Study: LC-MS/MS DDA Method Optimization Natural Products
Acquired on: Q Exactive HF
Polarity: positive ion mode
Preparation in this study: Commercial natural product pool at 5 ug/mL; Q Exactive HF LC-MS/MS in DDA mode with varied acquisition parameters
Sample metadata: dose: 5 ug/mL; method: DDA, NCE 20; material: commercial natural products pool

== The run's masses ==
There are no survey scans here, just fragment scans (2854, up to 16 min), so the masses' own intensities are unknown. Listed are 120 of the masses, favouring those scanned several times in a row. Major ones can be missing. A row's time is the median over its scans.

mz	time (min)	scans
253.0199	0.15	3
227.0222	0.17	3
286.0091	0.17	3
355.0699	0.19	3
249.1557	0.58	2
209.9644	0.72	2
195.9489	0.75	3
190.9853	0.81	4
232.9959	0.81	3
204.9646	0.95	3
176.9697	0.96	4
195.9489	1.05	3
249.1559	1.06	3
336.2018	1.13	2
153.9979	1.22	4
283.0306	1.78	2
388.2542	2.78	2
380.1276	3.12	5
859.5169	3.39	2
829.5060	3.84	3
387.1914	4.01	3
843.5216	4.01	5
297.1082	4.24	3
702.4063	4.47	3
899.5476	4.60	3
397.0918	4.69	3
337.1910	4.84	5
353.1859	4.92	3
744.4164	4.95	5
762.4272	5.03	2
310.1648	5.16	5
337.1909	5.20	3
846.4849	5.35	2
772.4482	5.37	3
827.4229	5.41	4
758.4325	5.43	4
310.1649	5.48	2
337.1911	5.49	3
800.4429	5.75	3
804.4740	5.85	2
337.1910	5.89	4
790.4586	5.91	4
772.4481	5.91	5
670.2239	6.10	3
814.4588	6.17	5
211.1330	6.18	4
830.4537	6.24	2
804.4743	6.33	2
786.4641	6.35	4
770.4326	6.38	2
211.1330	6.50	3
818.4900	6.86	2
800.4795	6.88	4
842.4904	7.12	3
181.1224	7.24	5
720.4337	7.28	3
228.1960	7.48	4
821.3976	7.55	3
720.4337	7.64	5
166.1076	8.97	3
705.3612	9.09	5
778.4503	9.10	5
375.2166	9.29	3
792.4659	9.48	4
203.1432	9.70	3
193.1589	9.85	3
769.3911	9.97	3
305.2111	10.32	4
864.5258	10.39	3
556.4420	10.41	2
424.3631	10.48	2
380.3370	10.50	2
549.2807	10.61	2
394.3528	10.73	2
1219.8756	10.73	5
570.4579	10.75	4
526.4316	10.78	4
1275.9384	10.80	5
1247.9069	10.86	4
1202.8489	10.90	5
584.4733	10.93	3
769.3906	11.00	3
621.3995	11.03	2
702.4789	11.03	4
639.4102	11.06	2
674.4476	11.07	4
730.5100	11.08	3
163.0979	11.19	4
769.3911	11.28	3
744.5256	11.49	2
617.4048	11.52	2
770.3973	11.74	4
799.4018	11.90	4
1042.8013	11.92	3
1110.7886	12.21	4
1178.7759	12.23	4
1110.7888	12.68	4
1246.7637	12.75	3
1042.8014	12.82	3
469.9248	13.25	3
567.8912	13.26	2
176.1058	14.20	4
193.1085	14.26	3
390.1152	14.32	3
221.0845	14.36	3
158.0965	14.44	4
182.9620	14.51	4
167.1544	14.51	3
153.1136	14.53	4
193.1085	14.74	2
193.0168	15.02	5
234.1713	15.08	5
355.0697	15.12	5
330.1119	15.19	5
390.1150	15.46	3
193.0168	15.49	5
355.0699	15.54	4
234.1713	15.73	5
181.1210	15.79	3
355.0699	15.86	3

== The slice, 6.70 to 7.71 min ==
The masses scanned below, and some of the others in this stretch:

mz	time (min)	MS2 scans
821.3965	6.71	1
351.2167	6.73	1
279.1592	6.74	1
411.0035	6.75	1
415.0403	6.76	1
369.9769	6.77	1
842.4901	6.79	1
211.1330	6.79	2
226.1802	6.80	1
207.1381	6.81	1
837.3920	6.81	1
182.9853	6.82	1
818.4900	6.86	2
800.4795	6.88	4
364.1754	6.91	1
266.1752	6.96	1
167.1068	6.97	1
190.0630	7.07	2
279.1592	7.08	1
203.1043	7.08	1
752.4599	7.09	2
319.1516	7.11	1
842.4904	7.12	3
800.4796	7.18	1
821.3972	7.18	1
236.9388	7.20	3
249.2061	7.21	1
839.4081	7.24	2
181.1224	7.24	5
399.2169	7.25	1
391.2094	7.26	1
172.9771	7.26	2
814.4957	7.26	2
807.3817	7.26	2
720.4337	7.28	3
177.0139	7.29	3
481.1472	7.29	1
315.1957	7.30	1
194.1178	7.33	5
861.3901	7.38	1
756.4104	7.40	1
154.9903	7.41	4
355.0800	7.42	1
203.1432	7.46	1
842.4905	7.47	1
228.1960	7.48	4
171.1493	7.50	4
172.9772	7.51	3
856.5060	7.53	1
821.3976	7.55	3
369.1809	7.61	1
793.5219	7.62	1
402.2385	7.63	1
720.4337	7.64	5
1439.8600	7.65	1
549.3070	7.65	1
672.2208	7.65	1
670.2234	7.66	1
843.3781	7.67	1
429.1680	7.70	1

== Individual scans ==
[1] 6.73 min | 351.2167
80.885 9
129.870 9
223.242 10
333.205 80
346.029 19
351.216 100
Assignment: The ion is C20H31O5+.

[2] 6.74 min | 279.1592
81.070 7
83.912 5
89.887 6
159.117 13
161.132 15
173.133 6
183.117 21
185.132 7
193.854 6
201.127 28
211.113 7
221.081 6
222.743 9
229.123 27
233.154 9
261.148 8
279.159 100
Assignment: Ion C16H23O4+, likely [M+H]+ of C16H22O4; structure open. Confidence 0.84. Likely class: Prenol lipids.
Annotated peaks:
- 81.070 = C6H9+
- 159.117 = C12H15+
- 161.132 = C12H17+
- 173.133 = C13H17+
- 183.117 = C14H15+
- 185.132 = C14H17+
- 201.127 = C14H17O+
- 211.113 = C15H15O+
- 221.081 = C12H13O4+
- 229.123 = C15H17O2+
- 233.154 = C15H21O2+
- 261.148 = C16H21O3+
- 279.159 = C16H23O4+ precursor

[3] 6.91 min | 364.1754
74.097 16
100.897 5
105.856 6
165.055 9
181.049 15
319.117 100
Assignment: Tentative composition C19H26NO6+. Confidence 0.87.
Annotated peaks:
- 74.097 = C4H12N+
- 165.055 = C9H9O3+
- 181.049 = C9H9O4+
- 319.117 = C17H19O6+

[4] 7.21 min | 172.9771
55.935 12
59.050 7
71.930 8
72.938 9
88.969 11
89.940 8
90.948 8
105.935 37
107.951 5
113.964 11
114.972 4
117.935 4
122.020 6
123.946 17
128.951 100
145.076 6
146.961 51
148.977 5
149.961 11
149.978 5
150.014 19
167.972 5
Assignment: Likely inorganic or metal-containing ion. Confidence 0.80.

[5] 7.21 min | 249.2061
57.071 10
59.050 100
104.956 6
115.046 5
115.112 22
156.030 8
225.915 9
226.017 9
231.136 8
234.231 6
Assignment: Ion C13H29O4+, likely [M+H]+ of C13H28O4; structure open. Confidence 0.85. Likely class: Organooxygen compounds. A better scan would help confirm this.
Annotated peaks:
- 57.071 = C4H9+
- 59.050 = C3H7O+
- 115.112 = C7H15O+
Possible structures for C13H28O4 [M+H]+ (probability):
- Tri(propylene glycol) butyl ether, CCCCOCC(C)OCC(C)OCC(C)O, p=0.10
- Tripropylene glycol butyl ether, CCCCOC(CC)OC(C)COC(O)CC, p=0.06
- 1-[1-(2-butoxypropoxy)propan-2-yloxy]propan-2-ol, CCCCOC(C)COCC(C)OCC(C)O, p=0.04
- other, p=0.80

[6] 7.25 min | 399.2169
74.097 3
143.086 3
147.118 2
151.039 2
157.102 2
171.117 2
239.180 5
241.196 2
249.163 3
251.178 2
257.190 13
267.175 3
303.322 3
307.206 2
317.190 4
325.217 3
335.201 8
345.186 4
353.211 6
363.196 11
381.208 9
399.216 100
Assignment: Ion C24H31O5+, likely [M+H]+ of C24H30O5; structure open. Confidence 0.84. Likely class: Steroids and steroid derivatives.
Annotated peaks:
- 143.086 = C11H11+
- 147.118 = C11H15+
- 151.039 = C8H7O3+
- 157.102 = C12H13+
- 171.117 = C13H15+
- 239.180 = C18H23+
- 241.196 = C18H25+
- 249.163 = C19H21+
- 257.190 = C18H25O+
- 267.175 = C19H23O+
- 307.206 = C22H27O+
- 317.190 = C23H25O+
- 325.217 = C22H29O2+
- 335.201 = C23H27O2+
- 345.186 = C24H25O2+
- 353.211 = C23H29O3+
- 363.196 = C24H27O3+
- 399.216 = C24H31O5+ precursor
Possible structures for C24H30O5 [M+H]+ (probability):
- Resibufagin, CC12CCC3C(CCC4CC(O)CCC43C=O)C13OC3CC2c1ccc(=O)oc1, p=0.21
- CC12CCC(=O)CC1CCC1C2CCC2(C)C(C34C=CC(=O)OC3O4)CC3OC312, p=0.05
- CC12CCC(=O)CC1CCC1C2CC(O)C2(C)C(c3ccc(=O)oc3)CC3OC312, p=0.04
- CC12CCC3C(CCC4(O)CC(O)CCC34C=O)C1=CCC2c1ccc(=O)oc1, p=0.04
- CC12CCC(O)CC1CCC1C2=CC(=O)C2(C)C(c3ccc(=O)oc3)CCC12O, p=0.03
- other, p=0.63

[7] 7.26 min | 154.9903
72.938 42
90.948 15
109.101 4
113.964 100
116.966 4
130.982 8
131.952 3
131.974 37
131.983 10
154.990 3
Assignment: Likely inorganic or metal-containing ion. Confidence 0.80.

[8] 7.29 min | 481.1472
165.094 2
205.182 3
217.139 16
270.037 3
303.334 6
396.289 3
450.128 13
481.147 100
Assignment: The ion is C24H26NaO9+. A better scan would help confirm this.

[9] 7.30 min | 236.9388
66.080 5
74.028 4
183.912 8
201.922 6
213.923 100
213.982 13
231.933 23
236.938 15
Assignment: Likely inorganic or metal-containing ion. Confidence 0.80.

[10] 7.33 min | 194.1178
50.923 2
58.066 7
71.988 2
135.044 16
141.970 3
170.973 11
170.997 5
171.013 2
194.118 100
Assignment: The ion is C11H16NO2+. A better scan would help confirm this.

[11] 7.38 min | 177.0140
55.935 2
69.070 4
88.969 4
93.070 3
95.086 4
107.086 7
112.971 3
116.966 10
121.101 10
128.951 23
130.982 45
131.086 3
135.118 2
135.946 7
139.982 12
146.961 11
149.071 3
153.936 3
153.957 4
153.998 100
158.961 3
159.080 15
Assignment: Likely inorganic or metal-containing ion. Confidence 0.80.

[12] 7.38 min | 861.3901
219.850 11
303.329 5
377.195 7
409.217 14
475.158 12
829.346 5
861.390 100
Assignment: Tentative composition C43H58N4NaO13+. A better scan would help confirm this. Confidence 0.73.

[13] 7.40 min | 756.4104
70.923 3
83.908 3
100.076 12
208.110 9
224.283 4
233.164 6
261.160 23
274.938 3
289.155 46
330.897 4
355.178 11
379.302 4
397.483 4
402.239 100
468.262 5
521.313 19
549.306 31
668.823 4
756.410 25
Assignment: [M+H]+ of C40H58ClN5O7; a weak lead is CC(C)CC(NC(=O)C(CCc1ccccc1)NC(=O)CN1CCOCC1)C(=O)NC(Cc1ccccc1)C(=O)NC(CC(C)C)C(=O)C(C)(O)CCl or something close to it. Confidence 0.52. Likely class: Carboxylic acids and derivatives.
Annotated peaks:
- 100.076 = C5H10NO+
- 208.110 = C9H19ClNO2+
- 261.160 = C15H21N2O2+
- 289.155 = C16H21N2O3+
- 402.239 = C22H32N3O4+
- 549.306 = C25H46ClN4O7+
- 756.410 = C40H59ClN5O7+ precursor
Possible structures for C40H58ClN5O7 [M+H]+ (probability):
- CC(C)CC(NC(=O)C(CCc1ccccc1)NC(=O)CN1CCOCC1)C(=O)NC(Cc1ccccc1)C(=O)NC(CC(C)C)C(=O)C(C)(O)CCl, p=0.24
- CC(C)CC(NC(=O)C(CCc1ccccc1)NC(=O)CN1CCOCC1)C(=O)NC(Cc1ccccc1)C(=O)NC(CC(C)C)C(=O)C(C)(Cl)CO, p=0.23
- other, p=0.53

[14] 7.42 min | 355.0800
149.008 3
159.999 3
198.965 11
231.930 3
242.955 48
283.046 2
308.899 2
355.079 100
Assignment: Tentative formulas, best first: C13H16N4O6P+ 0.18. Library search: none.

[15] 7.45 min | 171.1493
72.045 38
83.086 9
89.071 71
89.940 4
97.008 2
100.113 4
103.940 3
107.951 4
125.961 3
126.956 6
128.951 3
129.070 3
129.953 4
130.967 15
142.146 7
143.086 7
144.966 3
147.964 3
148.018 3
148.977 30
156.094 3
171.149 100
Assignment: Tentatively 3-Cyclohexyl-1,1-dimethylurea, CN(C)C(=O)NC1CCCCC1 (C9H18N2O, [M+H]+). Confidence 0.58.
Annotated peaks:
- 72.045 = C3H6NO+
- 83.086 = C6H11+
- 89.071 = C3H9N2O+
- 100.113 = C6H14N+
- 171.149 = C9H19N2O+ precursor
Possible structures for C9H18N2O [M+H]+ (probability):
- 3-Cyclohexyl-1,1-dimethylurea, CN(C)C(=O)NC1CCCCC1, p=0.58
- other, p=0.42

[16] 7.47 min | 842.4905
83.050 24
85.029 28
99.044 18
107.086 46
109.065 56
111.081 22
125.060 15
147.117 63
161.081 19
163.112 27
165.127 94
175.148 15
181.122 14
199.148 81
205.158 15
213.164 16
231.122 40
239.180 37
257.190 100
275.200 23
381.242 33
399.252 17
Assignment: Ion C43H72NO15+, likely [M+NH4]+ of C43H68O15; structure open. Confidence 0.89.
Annotated peaks:
- 83.050 = C5H7O+
- 85.029 = C4H5O2+
- 99.044 = C5H7O2+
- 107.086 = C8H11+
- 109.065 = C7H9O+
- 111.081 = C7H11O+
- 125.060 = C7H9O2+
- 147.117 = C11H15+
- 161.081 = C7H13O4+
- 163.112 = C11H15O+
- 165.127 = C11H17O+
- 175.148 = C13H19+
- 181.122 = C11H17O2+
- 199.148 = C15H19+
- 205.158 = C14H21O+
- 213.164 = C16H21+
- 231.122 = C11H19O5+
- 239.180 = C18H23+
- 257.190 = C18H25O+
- 275.200 = C18H27O2+
- 381.242 = C25H33O3+
- 399.252 = C25H35O4+
Possible structures for C43H68O15 [M+NH4]+ (probability):
- CCC1C=C(C)C(O)CC=CC=C(COC2OC(C)C(O)C(O)C2OC)C(=O)OC(C(C)O)CC=C(C)C=C(C)C1OC1OC(C)(C)C(OC(=O)C(C)C)C(O)C1O, p=0.13
- other, p=0.87

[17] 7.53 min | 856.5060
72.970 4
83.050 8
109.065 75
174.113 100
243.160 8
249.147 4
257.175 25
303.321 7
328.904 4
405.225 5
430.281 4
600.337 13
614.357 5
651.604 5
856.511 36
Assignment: [M+H]+ of C44H73NO15; a weak lead is CCCC(=O)OC1CC(=O)OC(C)CC=CC=CC(O)C(C)CC(CC=O)C(OC2OC(C)C(OC3CC(C)(O)C(OC(=O)CC(C)C)C(C)O3)C(N(C)C)C2O)C1OC or something close to it. Confidence 0.52. Likely class: Carboxylic acids and derivatives.
Annotated peaks:
- 83.050 = C5H7O+
- 109.065 = C7H9O+
- 174.113 = C8H16NO3+
- 257.175 = C14H25O4+
- 600.337 = C30H50NO11+
- 856.511 = C44H74NO15+ precursor

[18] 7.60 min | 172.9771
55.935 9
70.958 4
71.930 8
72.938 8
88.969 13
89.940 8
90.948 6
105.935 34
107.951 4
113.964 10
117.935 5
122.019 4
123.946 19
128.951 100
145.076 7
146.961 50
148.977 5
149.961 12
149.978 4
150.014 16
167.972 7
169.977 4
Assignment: Likely inorganic or metal-containing ion. Confidence 0.80.

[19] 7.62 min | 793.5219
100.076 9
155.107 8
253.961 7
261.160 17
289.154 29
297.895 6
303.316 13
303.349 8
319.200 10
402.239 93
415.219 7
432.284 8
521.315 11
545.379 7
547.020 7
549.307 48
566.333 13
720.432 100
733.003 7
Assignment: Tentative composition C44H69N6O7+. Confidence 0.86. Likely class: Carboxylic acids and derivatives. A better scan would help confirm this.
Annotated peaks:
- 100.076 = C5H10NO+
- 155.107 = C9H15O2+
- 261.160 = C15H21N2O2+
- 289.154 = C16H21N2O3+
- 402.239 = C22H32N3O4+
- 415.219 = C18H31N4O7+
- 521.315 = C32H43NO5+•
- 549.307 = C31H41N4O5+
- 566.333 = C31H44N5O5+
- 720.432 = C40H58N5O7+

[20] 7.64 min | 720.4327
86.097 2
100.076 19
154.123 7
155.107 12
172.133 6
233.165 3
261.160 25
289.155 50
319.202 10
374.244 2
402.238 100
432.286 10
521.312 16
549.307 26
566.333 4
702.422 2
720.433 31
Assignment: [M+H]+ of C40H57N5O7; a weak lead is Carfilzomib, CC(C)CC(NC(=O)C(CCc1ccccc1)NC(=O)CN1CCOCC1)C(=O)NC(Cc1ccccc1)C(=O)NC(CC(C)C)C(=O)C1(C)CO1 or something close to it. Confidence 0.70. Likely class: Polypeptides.
Annotated peaks:
- 100.076 = C5H10NO+
- 154.123 = C9H16NO+
- 155.107 = C9H15O2+
- 172.133 = C9H18NO2+
- 261.160 = C15H21N2O2+
- 289.155 = C16H21N2O3+
- 319.202 = C18H27N2O3+
- 402.238 = C22H32N3O4+
- 432.286 = C24H38N3O4+
- 521.312 = C30H41N4O4+
- 549.307 = C31H41N4O5+
- 566.333 = C31H44N5O5+
- 720.433 = C40H58N5O7+ precursor

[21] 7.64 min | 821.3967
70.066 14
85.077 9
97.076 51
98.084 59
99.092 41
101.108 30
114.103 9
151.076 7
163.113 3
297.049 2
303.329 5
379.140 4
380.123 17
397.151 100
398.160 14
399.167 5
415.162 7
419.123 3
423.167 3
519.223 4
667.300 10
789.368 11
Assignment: Tentatively COC1C=COC2(C)Oc3c(C)c(O)c4c(c3C2=O)C(=O)C(C=NN2CCN(C)CC2)=C(NC(=O)C(C)=CC=CC(C)C(O)C(C)C(O)C(C)C(OC(C)=O)C1C)C4=O (C43H56N4O12, [M+H]+). Confidence 0.61. Likely class: Naphthofurans.
Annotated peaks:
- 70.066 = C4H8N+
- 85.077 = C4H9N2+
- 97.076 = C5H9N2+
- 99.092 = C5H11N2+
- 101.108 = C5H13N2+
- 114.103 = C5H12N3+
- 151.076 = C9H11O2+
- 380.123 = C20H18N3O5+
- 398.160 = C22H24NO6+
- 399.167 = C20H23N4O5+
- 415.162 = C20H23N4O6+
Possible structures for C43H56N4O12 [M+H]+ (probability):
- COC1C=COC2(C)Oc3c(C)c(O)c4c(c3C2=O)C(=O)C(C=NN2CCN(C)CC2)=C(NC(=O)C(C)=CC=CC(C)C(O)C(C)C(O)C(C)C(OC(C)=O)C1C)C4=O, p=0.61
- other, p=0.39

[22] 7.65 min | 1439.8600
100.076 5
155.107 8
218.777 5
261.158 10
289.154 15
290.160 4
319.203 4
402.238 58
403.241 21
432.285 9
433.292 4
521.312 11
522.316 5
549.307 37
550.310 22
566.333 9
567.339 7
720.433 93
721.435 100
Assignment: Comes out with scan 20, and together they fit one molecule, C40H57N5O7, as [M+H]+ there and [2M+H]+ here. The ion is then C80H115N10O14+.

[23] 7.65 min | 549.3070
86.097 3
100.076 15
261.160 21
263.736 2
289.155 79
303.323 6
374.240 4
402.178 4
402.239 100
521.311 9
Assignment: Ion C31H41N4O5+, likely [M+H]+ of C31H40N4O5; structure open. Confidence 0.86.
Annotated peaks:
- 100.076 = C5H10NO+
- 261.160 = C15H21N2O2+
- 289.155 = C16H21N2O3+
- 402.239 = C22H32N3O4+
Possible structures for C31H42N4O6 [M+H-H2O]+ (probability):
- CC(C)CC(NC(=O)C(CCc1ccccc1)NC(=O)CN1CCOCC1)C(=O)NC(Cc1ccccc1)C(=O)O, p=0.12
- other, p=0.88

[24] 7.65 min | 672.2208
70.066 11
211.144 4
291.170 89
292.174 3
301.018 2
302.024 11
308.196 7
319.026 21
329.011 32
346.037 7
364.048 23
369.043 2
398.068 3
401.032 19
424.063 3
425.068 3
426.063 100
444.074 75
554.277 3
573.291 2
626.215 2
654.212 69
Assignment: Tentative composition C32H41BrN5O6+. What was isolated is the M+2 isotope of that ion.

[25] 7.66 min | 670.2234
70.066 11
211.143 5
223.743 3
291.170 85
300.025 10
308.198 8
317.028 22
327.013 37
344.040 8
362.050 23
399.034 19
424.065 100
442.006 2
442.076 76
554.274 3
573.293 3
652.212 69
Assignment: [M+H]+ of C32H40BrN5O6; a weak lead is CC(C)CC1C(=O)N2CCCC2C2(O)OC(NC(=O)C3(O)C=C4c5cccc6[nH]c(Br)c(c56)CC4N(C)C3)(C(C)C)C(=O)N12 or something close to it. Confidence 0.51. Likely class: Ergoline and derivatives.
Annotated peaks:
- 70.066 = C4H8N+
- 211.143 = C11H19N2O2+
- 291.170 = C16H23N2O3+
- 308.198 = C16H26N3O3+
- 317.028 = C15H14BrN2O+
- 327.013 = C16H12BrN2O+
- 362.050 = C16H17BrN3O2+
- 399.034 = C19H16BrN2O3+
- 424.065 = C21H19BrN3O2+
- 442.076 = C21H21BrN3O3+
- 652.212 = C32H39BrN5O5+
Possible structures for C32H40BrN5O6 [M+H]+ (probability):
- CC(C)CC1C(=O)N2CCCC2C2(O)OC(NC(=O)C3(O)C=C4c5cccc6[nH]c(Br)c(c56)CC4N(C)C3)(C(C)C)C(=O)N12, p=0.25
- CCC(C)C1C(=O)N2CCCC2C2(O)OC(NC(=O)C3(O)C=C4c5cccc6[nH]c(Br)c(c56)CC4N(C)C3)(C(C)C)C(=O)N12 (in silico), p=0.06
- other, p=0.69

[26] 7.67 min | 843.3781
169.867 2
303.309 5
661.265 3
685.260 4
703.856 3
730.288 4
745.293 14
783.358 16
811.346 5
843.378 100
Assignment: Tentative composition C43H56N4NaO12+. Confidence 0.71.
Annotated peaks:
- 661.265 = C37H41O11+
- 730.288 = C40H44NO12+
- 745.293 = C38H46N2NaO12+
- 783.358 = C41H52N4NaO10+
- 843.378 = C43H56N4NaO12+ precursor

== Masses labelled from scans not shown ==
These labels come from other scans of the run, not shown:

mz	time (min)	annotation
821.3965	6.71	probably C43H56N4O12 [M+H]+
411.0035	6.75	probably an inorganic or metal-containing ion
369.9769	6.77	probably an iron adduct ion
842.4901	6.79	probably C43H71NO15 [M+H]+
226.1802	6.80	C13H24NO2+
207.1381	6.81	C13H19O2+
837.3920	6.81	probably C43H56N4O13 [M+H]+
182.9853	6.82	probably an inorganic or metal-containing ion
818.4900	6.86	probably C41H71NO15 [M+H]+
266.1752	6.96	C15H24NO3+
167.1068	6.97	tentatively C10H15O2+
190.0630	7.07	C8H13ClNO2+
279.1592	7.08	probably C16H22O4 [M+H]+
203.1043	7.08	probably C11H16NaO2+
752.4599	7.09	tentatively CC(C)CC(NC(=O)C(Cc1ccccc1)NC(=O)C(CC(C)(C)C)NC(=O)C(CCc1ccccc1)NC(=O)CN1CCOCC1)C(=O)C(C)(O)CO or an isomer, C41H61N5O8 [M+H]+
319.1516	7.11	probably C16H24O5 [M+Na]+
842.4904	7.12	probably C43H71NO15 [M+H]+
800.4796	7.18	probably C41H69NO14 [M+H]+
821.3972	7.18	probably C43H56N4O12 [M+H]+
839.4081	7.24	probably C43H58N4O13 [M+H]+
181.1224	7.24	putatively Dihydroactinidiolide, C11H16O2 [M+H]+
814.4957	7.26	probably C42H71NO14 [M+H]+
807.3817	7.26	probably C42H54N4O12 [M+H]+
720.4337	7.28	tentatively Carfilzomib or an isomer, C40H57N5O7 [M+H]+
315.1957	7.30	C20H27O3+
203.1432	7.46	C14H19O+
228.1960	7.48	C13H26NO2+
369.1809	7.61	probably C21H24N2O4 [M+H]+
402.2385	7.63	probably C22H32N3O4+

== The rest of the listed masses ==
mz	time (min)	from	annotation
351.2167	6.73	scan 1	probably C20H31O5+
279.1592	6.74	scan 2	probably C16H22O4 [M+H]+
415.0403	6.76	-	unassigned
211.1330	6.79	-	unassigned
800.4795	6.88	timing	probably [M+H-H2O]+ of the molecule that gives 818.4900 (C41H71NO15)
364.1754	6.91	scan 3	tentatively C19H26NO6+
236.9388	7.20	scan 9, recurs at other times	probably an inorganic or metal-containing ion (perhaps background, or a peak's tail)
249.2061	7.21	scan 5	probably C13H28O4 [M+H]+
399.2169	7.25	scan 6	probably C24H30O5 [M+H]+
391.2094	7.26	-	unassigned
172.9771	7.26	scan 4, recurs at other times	probably an inorganic or metal-containing ion (perhaps background, or a peak's tail)
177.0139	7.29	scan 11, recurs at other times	probably an inorganic or metal-containing ion (perhaps background, or a peak's tail)
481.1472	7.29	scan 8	probably C24H26NaO9+
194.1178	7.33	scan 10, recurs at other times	probably C11H16NO2+ (perhaps background, or a peak's tail)
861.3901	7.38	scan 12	tentatively C43H58N4NaO13+
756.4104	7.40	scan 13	tentatively CC(C)CC(NC(=O)C(CCc1ccccc1)NC(=O)CN1CCOCC1)C(=O)NC(Cc1ccccc1)C(=O)NC(CC(C)C)C(=O)C(C)(O)CCl or an isomer, C40H58ClN5O7 [M+H]+
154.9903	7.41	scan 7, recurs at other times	probably an inorganic or metal-containing ion (perhaps background, or a peak's tail)
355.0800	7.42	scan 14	unassigned
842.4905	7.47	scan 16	probably C43H68O15 [M+NH4]+
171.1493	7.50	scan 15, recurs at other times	tentatively 3-Cyclohexyl-1,1-dimethylurea, C9H18N2O [M+H]+ (perhaps background, or a peak's tail)
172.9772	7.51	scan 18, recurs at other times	probably an inorganic or metal-containing ion (perhaps background, or a peak's tail)
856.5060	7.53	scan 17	tentatively CCCC(=O)OC1CC(=O)OC(C)CC=CC=CC(O)C(C)CC(CC=O)C(OC2OC(C)C(OC3CC(C)(O)C(OC(=O)CC(C)C)C(C)O3)C(N(C)C)C2O)C1OC or an isomer, C44H73NO15 [M+H]+
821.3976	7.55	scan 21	tentatively COC1C=COC2(C)Oc3c(C)c(O)c4c(c3C2=O)C(=O)C(C=NN2CCN(C)CC2)=C(NC(=O)C(C)=CC=CC(C)C(O)C(C)C(O)C(C)C(OC(C)=O)C1C)C4=O, C43H56N4O12 [M+H]+
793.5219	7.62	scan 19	tentatively C44H69N6O7+
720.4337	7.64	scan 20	tentatively Carfilzomib or an isomer, C40H57N5O7 [M+H]+
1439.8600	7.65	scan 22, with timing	probably [2M+H]+ of the molecule that gives 720.4337 (tentatively Carfilzomib or an isomer)
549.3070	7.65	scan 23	probably C31H40N4O5 [M+H]+
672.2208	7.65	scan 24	perhaps an isotope peak of C32H41BrN5O6+
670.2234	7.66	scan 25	tentatively CC(C)CC1C(=O)N2CCCC2C2(O)OC(NC(=O)C3(O)C=C4c5cccc6[nH]c(Br)c(c56)CC4N(C)C3)(C(C)C)C(=O)N12 or an isomer, C32H40BrN5O6 [M+H]+
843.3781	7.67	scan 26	tentatively C43H56N4NaO12+
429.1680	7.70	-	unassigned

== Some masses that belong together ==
- At 6.86 min, 2 masses probably come from one molecule, C41H71NO15: 818.4900 [M+H]+ and 800.4795 [M+H-H2O]+.
- At 7.64 min, 2 masses probably come from one molecule, tentatively Carfilzomib or an isomer (C40H57N5O7): 720.4337 [M+H]+ and 1439.8600 [2M+H]+.